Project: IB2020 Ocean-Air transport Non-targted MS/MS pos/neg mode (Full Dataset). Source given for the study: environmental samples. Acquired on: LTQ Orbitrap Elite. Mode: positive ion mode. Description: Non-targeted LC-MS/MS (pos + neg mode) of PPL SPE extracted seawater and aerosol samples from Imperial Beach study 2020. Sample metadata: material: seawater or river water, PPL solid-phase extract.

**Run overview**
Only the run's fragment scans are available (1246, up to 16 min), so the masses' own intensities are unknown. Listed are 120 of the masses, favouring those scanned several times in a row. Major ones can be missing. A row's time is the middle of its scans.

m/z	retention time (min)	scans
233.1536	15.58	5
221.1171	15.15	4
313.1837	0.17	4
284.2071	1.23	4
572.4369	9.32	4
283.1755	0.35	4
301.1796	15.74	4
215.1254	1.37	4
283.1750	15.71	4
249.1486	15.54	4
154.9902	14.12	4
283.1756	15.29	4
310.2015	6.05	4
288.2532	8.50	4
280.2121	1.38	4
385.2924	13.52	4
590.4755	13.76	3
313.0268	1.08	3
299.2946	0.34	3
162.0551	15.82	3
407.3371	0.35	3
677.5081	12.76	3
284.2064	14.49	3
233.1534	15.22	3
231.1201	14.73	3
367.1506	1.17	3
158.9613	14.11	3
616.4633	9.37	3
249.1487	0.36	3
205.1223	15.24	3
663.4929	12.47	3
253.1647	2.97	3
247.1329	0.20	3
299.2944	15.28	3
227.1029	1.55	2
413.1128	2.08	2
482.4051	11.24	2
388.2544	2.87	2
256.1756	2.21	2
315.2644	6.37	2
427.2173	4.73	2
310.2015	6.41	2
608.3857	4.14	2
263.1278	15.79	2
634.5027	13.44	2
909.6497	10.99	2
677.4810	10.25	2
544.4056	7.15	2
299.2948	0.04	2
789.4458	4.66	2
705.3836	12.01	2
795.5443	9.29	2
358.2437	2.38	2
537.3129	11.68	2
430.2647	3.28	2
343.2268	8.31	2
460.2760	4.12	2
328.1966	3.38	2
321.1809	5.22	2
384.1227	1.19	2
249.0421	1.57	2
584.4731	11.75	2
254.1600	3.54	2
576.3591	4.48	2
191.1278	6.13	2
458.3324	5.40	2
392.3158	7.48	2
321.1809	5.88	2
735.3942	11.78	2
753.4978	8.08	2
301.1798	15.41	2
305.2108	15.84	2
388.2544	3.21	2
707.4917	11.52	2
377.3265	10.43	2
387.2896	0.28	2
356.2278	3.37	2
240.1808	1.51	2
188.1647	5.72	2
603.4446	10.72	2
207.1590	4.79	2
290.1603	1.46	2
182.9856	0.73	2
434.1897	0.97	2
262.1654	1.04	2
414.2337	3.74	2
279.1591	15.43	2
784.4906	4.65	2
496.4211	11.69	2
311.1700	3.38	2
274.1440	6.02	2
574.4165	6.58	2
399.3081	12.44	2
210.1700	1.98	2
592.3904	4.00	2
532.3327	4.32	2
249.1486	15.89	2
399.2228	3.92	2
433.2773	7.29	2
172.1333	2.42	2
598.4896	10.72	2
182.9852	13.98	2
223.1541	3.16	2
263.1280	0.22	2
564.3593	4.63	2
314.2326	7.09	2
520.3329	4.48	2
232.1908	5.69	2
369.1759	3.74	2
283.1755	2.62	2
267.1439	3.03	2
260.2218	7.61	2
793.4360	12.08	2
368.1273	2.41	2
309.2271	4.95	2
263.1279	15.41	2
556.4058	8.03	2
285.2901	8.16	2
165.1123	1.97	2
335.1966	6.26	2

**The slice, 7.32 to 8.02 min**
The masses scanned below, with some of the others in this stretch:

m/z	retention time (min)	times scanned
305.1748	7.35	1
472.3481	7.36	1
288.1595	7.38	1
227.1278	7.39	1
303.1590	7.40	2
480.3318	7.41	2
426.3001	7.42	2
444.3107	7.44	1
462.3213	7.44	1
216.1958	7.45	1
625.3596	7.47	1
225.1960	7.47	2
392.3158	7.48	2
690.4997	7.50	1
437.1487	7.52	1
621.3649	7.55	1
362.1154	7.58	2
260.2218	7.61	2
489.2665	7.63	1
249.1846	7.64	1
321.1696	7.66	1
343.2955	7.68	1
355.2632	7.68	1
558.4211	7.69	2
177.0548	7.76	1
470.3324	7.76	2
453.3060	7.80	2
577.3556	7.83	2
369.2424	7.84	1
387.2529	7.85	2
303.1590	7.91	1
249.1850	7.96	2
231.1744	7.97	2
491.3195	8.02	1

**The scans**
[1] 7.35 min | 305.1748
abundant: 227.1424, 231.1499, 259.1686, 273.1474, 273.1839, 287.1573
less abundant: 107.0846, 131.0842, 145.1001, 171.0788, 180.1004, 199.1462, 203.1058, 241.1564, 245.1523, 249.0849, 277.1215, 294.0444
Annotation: C18H25O4+; most likely C18H24O4 as [M+H]+. No structure assigned.
Peaks: m/z 273.1474 C17H21O3+ (CH4O lost); m/z 259.1686 C17H23O2+ (CH2O2 lost); m/z 245.1523 C16H21O2+ (C2H4O2 lost); m/z 227.1424 C16H19O+ (C2H6O3 lost); m/z 203.1058 C13H15O2+ (C5H10O2 lost); m/z 171.0788 C12H11O+ (C6H14O3 lost); m/z 145.1001 C11H13+ (C7H12O4 lost); m/z 131.0842 C10H11+ (C8H14O4 lost); m/z 107.0846 C8H11+ (C10H14O4 lost)

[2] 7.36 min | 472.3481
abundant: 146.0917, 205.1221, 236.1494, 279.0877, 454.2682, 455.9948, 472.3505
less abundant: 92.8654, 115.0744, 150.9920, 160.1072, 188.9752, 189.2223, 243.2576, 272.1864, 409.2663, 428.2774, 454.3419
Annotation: Ion formula C22H50NO9+; adduct and structure open. This scan alone may not settle the call.

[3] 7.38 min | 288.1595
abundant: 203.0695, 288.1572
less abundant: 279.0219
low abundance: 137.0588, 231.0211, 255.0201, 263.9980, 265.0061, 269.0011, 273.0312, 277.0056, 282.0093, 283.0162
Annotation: Ion formula C17H22NO3+; adduct and structure open. This scan alone may not settle the call.

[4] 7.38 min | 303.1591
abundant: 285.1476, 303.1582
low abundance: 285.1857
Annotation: C18H23O4+; most likely C18H22O4 as [M+H]+. No structure assigned.
Peaks: m/z 303.1582 C18H23O4+ precursor; m/z 285.1476 C18H21O3+ (H2O lost)
Possible structures for C18H22O4 [M+H]+ (probability): CC1(C)CCCC2(C)c3cc(O)c(C(=O)O)cc3C(=O)CC12 (in silico) 5%; Compound3 from S.guyanensis, CC1(C)C(=O)CCC2(C)c3cc(O)c(C(=O)O)cc3CCC12 5%; CC1=C2C=C3CCC4C(C)(C)OC(=O)C4(C)C3CC2OC1=O 4%; CC1=CC2c3c(cc(C)c(C(=O)O)c3O)OC(C)(C)C2CC1 3%; none of these 83%

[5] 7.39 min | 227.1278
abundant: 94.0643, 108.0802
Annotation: Ion formula C12H19O4+; adduct and structure open. This scan alone may not settle the call.

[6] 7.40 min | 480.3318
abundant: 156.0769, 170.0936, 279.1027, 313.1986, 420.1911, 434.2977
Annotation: Ion formula C27H46NO6+; adduct and structure open. This scan alone may not settle the call.

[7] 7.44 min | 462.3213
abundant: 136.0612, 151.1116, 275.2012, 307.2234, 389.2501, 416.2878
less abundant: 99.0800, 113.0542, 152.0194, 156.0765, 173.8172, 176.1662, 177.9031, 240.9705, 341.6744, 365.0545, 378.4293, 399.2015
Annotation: Ion formula C27H44NO5+; adduct and structure open. This scan alone may not settle the call.

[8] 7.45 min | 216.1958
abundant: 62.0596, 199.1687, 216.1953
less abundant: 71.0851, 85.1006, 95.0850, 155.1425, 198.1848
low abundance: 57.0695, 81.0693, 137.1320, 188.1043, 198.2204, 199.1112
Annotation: Tentatively NAE 10:0, CCCCCCCCCC(=O)NCCO (C12H25NO2, [M+H]+). Class: Organonitrogen compounds.
Peaks: m/z 216.1953 C12H26NO2+ precursor; m/z 199.1687 C12H23O2+ (NH3 lost); m/z 198.1848 C12H24NO+ (H2O lost); m/z 155.1425 C10H19O+ (C2H7NO lost); m/z 137.1320 C10H17+; m/z 95.0850 C7H11+; m/z 85.1006 C6H13+ (C6H13NO2 lost); m/z 81.0693 C6H9+; m/z 71.0851 C5H11+ (C7H15NO2 lost); m/z 62.0596 C2H8NO+ (C10H18O lost)
Possible structures for C12H25NO2 [M+H]+ (probability): NAE 10:0, CCCCCCCCCC(=O)NCCO 66%; 1-(2-hydroxyethylamino)dec-1-en-2-ol, CCCCCCCCC(O)=CNCCO 3%; none of these 31%

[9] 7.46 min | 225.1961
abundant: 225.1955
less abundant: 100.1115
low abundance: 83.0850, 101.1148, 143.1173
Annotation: Best structure, with high confidence: Dicyclohexylurea, O=C(NC1CCCCC1)NC1CCCCC1 (C13H24N2O, [M+H]+). Class: Organic carbonic acids and derivatives.
Peaks: m/z 225.1955 C13H25N2O+ precursor; m/z 143.1173 C7H15N2O+ (piece *NC(=O)NC1CCCCC1); m/z 100.1115 C6H14N+ (piece *NC1CCCCC1); m/z 83.0850 C6H11+ (piece *C1CCCCC1)
Possible structures for C13H24N2O [M+H]+ (probability): Dicyclohexylurea, O=C(NC1CCCCC1)NC1CCCCC1 98%; none of these 2%

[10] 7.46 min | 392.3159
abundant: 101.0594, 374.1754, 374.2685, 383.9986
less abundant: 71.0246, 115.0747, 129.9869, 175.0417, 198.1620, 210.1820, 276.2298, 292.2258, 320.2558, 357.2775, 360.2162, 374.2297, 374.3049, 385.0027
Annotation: Ion formula probably C24H42NO3+.

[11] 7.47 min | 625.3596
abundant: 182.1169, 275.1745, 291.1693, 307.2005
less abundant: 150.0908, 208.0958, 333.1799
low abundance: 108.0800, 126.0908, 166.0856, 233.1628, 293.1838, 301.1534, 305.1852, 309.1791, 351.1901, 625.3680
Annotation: Ion formula probably C34H49N4O7+.
Peaks: m/z 333.1799 C18H25N2O4+; m/z 307.2005 C17H27N2O3+; m/z 305.1852 C17H25N2O3+; m/z 301.1534 C17H21N2O3+; m/z 293.1838 C16H25N2O3+; m/z 291.1693 C16H23N2O3+; m/z 275.1745 C16H23N2O2+; m/z 208.0958 C11H14NO3+; m/z 182.1169 C10H16NO2+; m/z 166.0856 C9H12NO2+; m/z 150.0908 C9H12NO+

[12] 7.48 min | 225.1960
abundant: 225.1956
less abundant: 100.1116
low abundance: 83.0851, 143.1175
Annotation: Best structure, with high confidence: Dicyclohexylurea, O=C(NC1CCCCC1)NC1CCCCC1 (C13H24N2O, [M+H]+). Class: Organic carbonic acids and derivatives.
Peaks: m/z 225.1956 C13H25N2O+ precursor; m/z 143.1175 C7H15N2O+ (piece *NC(=O)NC1CCCCC1); m/z 100.1116 C6H14N+ (piece *NC1CCCCC1); m/z 83.0851 C6H11+ (piece *C1CCCCC1)
Possible structures for C13H24N2O [M+H]+ (probability): Dicyclohexylurea, O=C(NC1CCCCC1)NC1CCCCC1 98%; none of these 2%

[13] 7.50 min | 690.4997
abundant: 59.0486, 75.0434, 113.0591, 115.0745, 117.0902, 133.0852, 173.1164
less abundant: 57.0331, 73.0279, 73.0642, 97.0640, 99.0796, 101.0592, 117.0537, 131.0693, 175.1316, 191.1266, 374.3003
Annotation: C33H72NO13+; most likely C33H68O13 as [M+NH4]+. No structure assigned.
Peaks: m/z 191.1266 C9H19O4+; m/z 175.1316 C9H19O3+; m/z 173.1164 C9H17O3+; m/z 133.0852 C6H13O3+; m/z 131.0693 C6H11O3+; m/z 117.0902 C6H13O2+; m/z 117.0537 C5H9O3+; m/z 115.0745 C6H11O2+; m/z 113.0591 C6H9O2+; m/z 101.0592 C5H9O2+; m/z 99.0796 C6H11O+; m/z 97.0640 C6H9O+; m/z 75.0434 C3H7O2+; m/z 73.0642 C4H9O+; m/z 73.0279 C3H5O2+; m/z 59.0486 C3H7O+; m/z 57.0331 C3H5O+

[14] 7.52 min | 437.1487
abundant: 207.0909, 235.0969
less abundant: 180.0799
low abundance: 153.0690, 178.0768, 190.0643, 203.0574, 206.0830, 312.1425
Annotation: [M+H]+ of Losartan carboxylic acid (C22H21ClN6O2); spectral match. CCCCc1nc(Cl)c(C(=O)O)n1Cc1ccc(-c2ccccc2-c2nn[nH]n2)cc1. (Benzenoids / Benzene and substituted derivatives).
Peaks: m/z 235.0969 C14H11N4+ (piece *Cc1ccc(-c2ccccc2-c2nn[nH]n2)cc1); m/z 207.0909 C14H11N2+; m/z 203.0574 C8H12ClN2O2+ (piece *n1c(CCCC)nc(Cl)c1C(=O)O); m/z 190.0643 C14H8N+; m/z 180.0799 C13H10N+; m/z 153.0690 C12H9+

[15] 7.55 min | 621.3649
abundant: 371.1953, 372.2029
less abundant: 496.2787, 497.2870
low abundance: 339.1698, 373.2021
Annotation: C35H49N4O6+; most likely C35H48N4O6 as [M+H]+. No structure assigned. Class: Tetrapyrroles and derivatives.
Peaks: m/z 497.2870 C30H41O6+ (C5H8N4 lost); m/z 496.2787 C28H38N3O5+ (C7H11NO lost); m/z 372.2029 C21H28N2O4+•; m/z 371.1953 C21H27N2O4+
Possible structures for C35H48N4O6 [M+H]+ (probability): CCC1=C(C)C(Cc2[nH]c(C=C3N=C(CC4NC(=O)C(C)C4CC)C(C)=C3CCC(=O)OC)c(CCC(=O)OC)c2C)NC1=O (in silico) 18%; none of these 82%

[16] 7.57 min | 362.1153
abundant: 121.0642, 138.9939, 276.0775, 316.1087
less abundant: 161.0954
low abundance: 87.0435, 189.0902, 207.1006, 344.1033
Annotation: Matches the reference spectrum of bezafibrate. Formula C19H20ClNO4, ion [M+H]+, structure CC(C)(Oc1ccc(CCNC(=O)c2ccc(Cl)cc2)cc1)C(=O)O. Belongs to Benzenoids > Benzene and substituted derivatives.
Peaks: m/z 344.1033 C19H19ClNO3+ (H2O lost); m/z 316.1087 C18H19ClNO2+ (CH2O2 lost); m/z 276.0775 C15H15ClNO2+ (piece *Oc1ccc(CCNC(=O)c2ccc(Cl)cc2)cc1); m/z 207.1006 C12H15O3+ (piece *CCc1ccc(OC(C)(C)C(=O)O)cc1); m/z 189.0902 C12H13O2+ (C7H8ClNO2 lost); m/z 161.0954 C11H13O+; m/z 138.9939 C7H4ClO+ (piece *C(=O)c1ccc(Cl)cc1); m/z 121.0642 C8H9O+; m/z 87.0435 C4H7O2+ (piece *C(C)(C)C(=O)O)

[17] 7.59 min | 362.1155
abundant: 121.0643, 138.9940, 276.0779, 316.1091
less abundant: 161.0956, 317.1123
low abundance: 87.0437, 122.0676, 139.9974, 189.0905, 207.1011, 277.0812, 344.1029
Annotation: Putatively bezafibrate (C19H20ClNO4, [M+H]+): CC(C)(Oc1ccc(CCNC(=O)c2ccc(Cl)cc2)cc1)C(=O)O. Belongs to Benzenoids / Benzene and substituted derivatives.
Peaks: m/z 344.1029 C19H19ClNO3+ (H2O lost); m/z 316.1091 C18H19ClNO2+ (CH2O2 lost); m/z 276.0779 C15H15ClNO2+ (piece *Oc1ccc(CCNC(=O)c2ccc(Cl)cc2)cc1); m/z 207.1011 C12H15O3+ (piece *CCc1ccc(OC(C)(C)C(=O)O)cc1); m/z 189.0905 C12H13O2+ (C7H8ClNO2 lost); m/z 161.0956 C11H13O+; m/z 138.9940 C7H4ClO+ (piece *C(=O)c1ccc(Cl)cc1); m/z 121.0643 C8H9O+; m/z 87.0437 C4H7O2+ (piece *C(C)(C)C(=O)O)

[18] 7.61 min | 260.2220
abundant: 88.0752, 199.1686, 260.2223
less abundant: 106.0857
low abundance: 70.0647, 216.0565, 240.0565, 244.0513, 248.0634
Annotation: C14H30NO3+; most likely C14H29NO3 as [M+H]+. No structure assigned. Class: Fatty Acyls.
Peaks: m/z 260.2223 C14H30NO3+ precursor; m/z 199.1686 C12H23O2+ (C2H7NO lost); m/z 106.0857 C4H12NO2+ (C10H18O lost); m/z 88.0752 C4H10NO+ (C10H20O2 lost); m/z 70.0647 C4H8N+ (C10H22O3 lost)

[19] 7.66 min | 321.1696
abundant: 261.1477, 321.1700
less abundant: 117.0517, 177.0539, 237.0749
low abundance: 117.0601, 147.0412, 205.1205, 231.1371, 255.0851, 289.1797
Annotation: C18H25O5+; most likely C18H24O5 as [M+H]+. No structure assigned.
Peaks: m/z 321.1700 C18H25O5+ precursor; m/z 261.1477 C16H21O3+ (C2H4O2 lost); m/z 237.0749 C12H13O5+ (C6H12 lost); m/z 231.1371 C15H19O2+ (C3H6O3 lost); m/z 177.0539 C10H9O3+ (C8H16O2 lost)

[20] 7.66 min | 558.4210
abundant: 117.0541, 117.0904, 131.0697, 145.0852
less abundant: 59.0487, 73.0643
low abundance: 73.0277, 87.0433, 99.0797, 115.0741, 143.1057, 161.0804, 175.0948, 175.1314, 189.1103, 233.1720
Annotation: Tentatively PPG (9), CC(O)COC(C)COC(C)COC(C)COC(C)COC(C)COC(C)COC(C)COC(C)CO or a related isomer (C27H56O10, [M+NH4]+).
Peaks: m/z 175.1314 C9H19O3+; m/z 145.0852 C7H13O3+; m/z 143.1057 C8H15O2+; m/z 131.0697 C6H11O3+; m/z 117.0904 C6H13O2+; m/z 117.0541 C5H9O3+; m/z 73.0643 C4H9O+; m/z 59.0487 C3H7O+
Possible structures for C27H56O10 [M+NH4]+ (probability): PPG (9), CC(O)COC(C)COC(C)COC(C)COC(C)COC(C)COC(C)COC(C)COC(C)CO 46%; none of these 54%

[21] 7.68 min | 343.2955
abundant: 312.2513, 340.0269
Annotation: Ion formula C19H39N2O3+; adduct and structure open. Class: Carboxylic acids and derivatives. This scan alone may not settle the call.
Peaks: m/z 312.2513 C18H34NO3+ (CH5N lost)

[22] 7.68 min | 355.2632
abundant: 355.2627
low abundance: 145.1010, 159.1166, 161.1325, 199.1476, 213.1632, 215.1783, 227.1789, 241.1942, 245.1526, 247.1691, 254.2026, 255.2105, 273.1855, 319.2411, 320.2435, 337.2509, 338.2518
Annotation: C24H35O2+; most likely C24H38O4 as [M+H-2H2O]+. No structure assigned. Class: Steroids and steroid derivatives.
Peaks: m/z 355.2627 C24H35O2+ precursor; m/z 337.2509 C24H33O+ (H2O lost); m/z 319.2411 C24H31+ (2 H2O lost); m/z 255.2105 C19H27+ (C5H8O2 lost); m/z 254.2026 C19H26+•; m/z 247.1691 C16H23O2+ (C8H12 lost); m/z 245.1526 C16H21O2+ (C8H14 lost); m/z 241.1942 C18H25+ (C6H10O2 lost); m/z 227.1789 C17H23+ (C7H12O2 lost); m/z 215.1783 C16H23+ (C8H12O2 lost); m/z 213.1632 C16H21+ (C8H14O2 lost); m/z 199.1476 C15H19+ (C9H16O2 lost); m/z 161.1325 C12H17+ (C12H18O2 lost); m/z 159.1166 C12H15+ (C12H20O2 lost); m/z 145.1010 C11H13+
Possible structures for C24H38O4 [M+H-2H2O]+ (probability): Apocholic acid, CC(CCC(=O)O)C1CCC2=C3CCC4CC(O)CCC4(C)C3CC(O)C21C 46%; CC(CCC(=O)O)C1CCC2C3C(O)CC4CCC=CC4(C)C3CC(O)C12C 11%; 3alpha,7beta-Dihydroxy-5beta-chol-22-en-24-oic Acid, CC(C=CC(=O)O)C1CCC2C3C(O)CC4CC(O)CCC4(C)C3CCC12C 4%; none of these 39%

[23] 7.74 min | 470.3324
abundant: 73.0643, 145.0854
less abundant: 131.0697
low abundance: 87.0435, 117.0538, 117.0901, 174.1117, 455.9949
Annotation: C22H48NO9+; most likely C22H44O9 as [M+NH4]+. No structure assigned.
Peaks: m/z 145.0854 C7H13O3+; m/z 131.0697 C6H11O3+; m/z 117.0538 C5H9O3+; m/z 73.0643 C4H9O+
Possible structures for C22H44O9 [M+NH4]+ (probability): CCOC(=O)CCOCCOCCOCCOCCOCCOCCOCC(C)CC 13%; CCCCCOCCOCCOCCOCCOCCOCCOCCC(=O)OCC 5%; none of these 82%

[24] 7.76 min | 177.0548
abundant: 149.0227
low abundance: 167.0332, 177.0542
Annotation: Ion formula C10H9O3+; adduct and structure open.
Peaks: m/z 177.0542 C10H9O3+ precursor; m/z 149.0227 C8H5O3+ (C2H4 lost)
Possible structures for C10H10O4 [M+H-H2O]+ (probability): Monoethyl phthalate, CCOC(=O)c1ccccc1C(=O)O 44%; none of these 56%

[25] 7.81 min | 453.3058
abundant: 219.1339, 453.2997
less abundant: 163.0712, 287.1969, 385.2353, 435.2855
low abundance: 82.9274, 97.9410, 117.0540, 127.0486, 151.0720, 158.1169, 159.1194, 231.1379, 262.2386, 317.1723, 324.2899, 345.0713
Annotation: Low-mass fragments fit 158.1169 C8H16NO2+, 117.0540 C5H9O3+. No confident formula. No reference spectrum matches.

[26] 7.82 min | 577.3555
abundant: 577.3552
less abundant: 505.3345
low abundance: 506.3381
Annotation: Tentatively CCCCCCCCOCCOCCOCCOCCOCCOCCOCCOCCOCCC(=O)O (C27H54O11, [M+Na]+). Class: Carboxylic acids and derivatives.
Peaks: m/z 577.3552 C27H54NaO11+ precursor; m/z 505.3345 C26H49O9+
Possible structures for C27H54O11 [M+Na]+ (probability): CCCCCCCCOCCOCCOCCOCCOCCOCCOCCOCCOCCC(=O)O 51%; none of these 49%

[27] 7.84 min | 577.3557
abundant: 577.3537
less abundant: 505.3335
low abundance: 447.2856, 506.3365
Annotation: C27H54NaO11+; most likely C27H54O11 as [M+Na]+. No structure assigned. Class: Organooxygen compounds. This ion alone may not settle the call.

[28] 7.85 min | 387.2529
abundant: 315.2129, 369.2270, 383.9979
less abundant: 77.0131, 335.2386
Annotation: Ion formula C24H35O4+; adduct and structure open. This ion alone may not settle the call.

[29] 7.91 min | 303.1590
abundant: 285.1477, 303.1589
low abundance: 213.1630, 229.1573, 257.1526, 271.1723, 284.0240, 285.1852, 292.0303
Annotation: C18H23O4+; most likely C18H22O4 as [M+H]+. No structure assigned.
Peaks: m/z 303.1589 C18H23O4+ precursor; m/z 285.1477 C18H21O3+ (H2O lost); m/z 257.1526 C17H21O2+ (CH2O2 lost)
Possible structures for C18H22O4 [M+H]+ (probability): CC1(C)CCCC2(C)c3cc(O)c(C(=O)O)cc3C(=O)CC12 (in silico) 5%; Compound3 from S.guyanensis, CC1(C)C(=O)CCC2(C)c3cc(O)c(C(=O)O)cc3CCC12 5%; CC1=C2C=C3CCC4C(C)(C)OC(=O)C4(C)C3CC2OC1=O 4%; CC1=CC2c3c(cc(C)c(C(=O)O)c3O)OC(C)(C)C2CC1 3%; none of these 83%

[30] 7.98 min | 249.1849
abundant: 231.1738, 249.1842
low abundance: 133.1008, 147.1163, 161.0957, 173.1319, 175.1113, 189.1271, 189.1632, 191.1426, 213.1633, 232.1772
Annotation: C16H25O2+; most likely C16H24O2 as [M+H]+. No structure assigned.
Peaks: m/z 249.1842 C16H25O2+ precursor; m/z 231.1738 C16H23O+ (H2O lost); m/z 213.1633 C16H21+ (2 H2O lost); m/z 191.1426 C13H19O+ (C3H6O lost); m/z 189.1632 C14H21+ (C2H4O2 lost); m/z 189.1271 C13H17O+ (C3H8O lost); m/z 161.0957 C11H13O+ (C5H12O lost)
Possible structures for C16H24O2 [M+H]+ (probability): CC1=C2CC3CC(CO)C(C)C2(CC1=O)C3(C)C 13%; CCCC1CCC2=C(CCC3(C)C2=CCC3O)O1 8%; CC1(C)CCCC2(C)C1=CC(=O)C1(C)OCCC21 4%; none of these 75%

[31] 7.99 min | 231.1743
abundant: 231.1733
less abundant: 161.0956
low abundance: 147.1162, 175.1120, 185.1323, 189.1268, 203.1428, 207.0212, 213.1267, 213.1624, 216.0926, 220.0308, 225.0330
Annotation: Appears at about the same time as scan 30, and together they fit one molecule, C16H24O2, as [M+H]+ there and [M+H-H2O]+ here. So this ion is probably C16H23O+.
Peaks: m/z 231.1733 C16H23O+ precursor; m/z 213.1624 C16H21+ (H2O lost); m/z 203.1428 C14H19O+ (C2H4 lost); m/z 189.1268 C13H17O+ (C3H6 lost); m/z 185.1323 C14H17+ (C2H6O lost); m/z 161.0956 C11H13O+ (C5H10 lost); m/z 147.1162 C11H15+ (C5H8O lost)

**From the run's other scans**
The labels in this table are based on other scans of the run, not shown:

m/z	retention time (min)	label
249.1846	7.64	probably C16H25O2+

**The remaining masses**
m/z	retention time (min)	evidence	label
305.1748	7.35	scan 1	probably C18H24O4 [M+H]+
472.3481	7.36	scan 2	probably C22H50NO9+
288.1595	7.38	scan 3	probably C17H22NO3+
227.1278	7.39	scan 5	probably C12H19O4+
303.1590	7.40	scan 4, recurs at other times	probably C18H22O4 [M+H]+ (perhaps background, or a peak's tail)
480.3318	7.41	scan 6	probably C27H46NO6+
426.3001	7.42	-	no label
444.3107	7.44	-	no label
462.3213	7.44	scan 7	probably C27H44NO5+
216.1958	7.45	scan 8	tentatively NAE 10:0, C12H25NO2 [M+H]+
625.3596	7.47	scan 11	tentatively C34H49N4O7+
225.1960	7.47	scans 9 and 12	Dicyclohexylurea, C13H24N2O [M+H]+, usually a lab contaminant
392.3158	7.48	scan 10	tentatively C24H42NO3+
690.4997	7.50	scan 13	probably C33H68O13 [M+NH4]+
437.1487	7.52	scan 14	putatively Losartan carboxylic acid, C22H21ClN6O2 [M+H]+
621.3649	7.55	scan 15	probably C35H48N4O6 [M+H]+
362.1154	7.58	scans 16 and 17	putatively bezafibrate, C19H20ClNO4 [M+H]+
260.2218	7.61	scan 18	probably C14H29NO3 [M+H]+
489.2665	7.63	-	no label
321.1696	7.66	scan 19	probably C18H24O5 [M+H]+
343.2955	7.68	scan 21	probably C19H39N2O3+
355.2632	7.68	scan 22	probably C24H38O4 [M+H-2H2O]+
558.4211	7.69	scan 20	tentatively PPG (9) or an isomer, C27H56O10 [M+NH4]+, usually a lab contaminant
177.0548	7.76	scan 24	C10H9O3+
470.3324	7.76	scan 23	probably C22H44O9 [M+NH4]+
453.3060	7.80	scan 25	no label
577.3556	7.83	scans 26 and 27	tentatively CCCCCCCCOCCOCCOCCOCCOCCOCCOCCOCCOCCC(=O)O, C27H54O11 [M+Na]+, usually a lab contaminant
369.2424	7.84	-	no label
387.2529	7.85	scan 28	probably C24H35O4+
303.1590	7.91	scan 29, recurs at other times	probably C18H22O4 [M+H]+ (perhaps background, or a peak's tail)
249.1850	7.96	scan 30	probably C16H24O2 [M+H]+
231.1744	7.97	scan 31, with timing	probably [M+H-H2O]+ of the molecule that gives 249.1850 (C16H24O2)
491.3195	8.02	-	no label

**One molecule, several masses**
- At 7.96 min, 2 masses probably come from one molecule, C16H24O2: 249.1850 [M+H]+ and 231.1744 [M+H-H2O]+.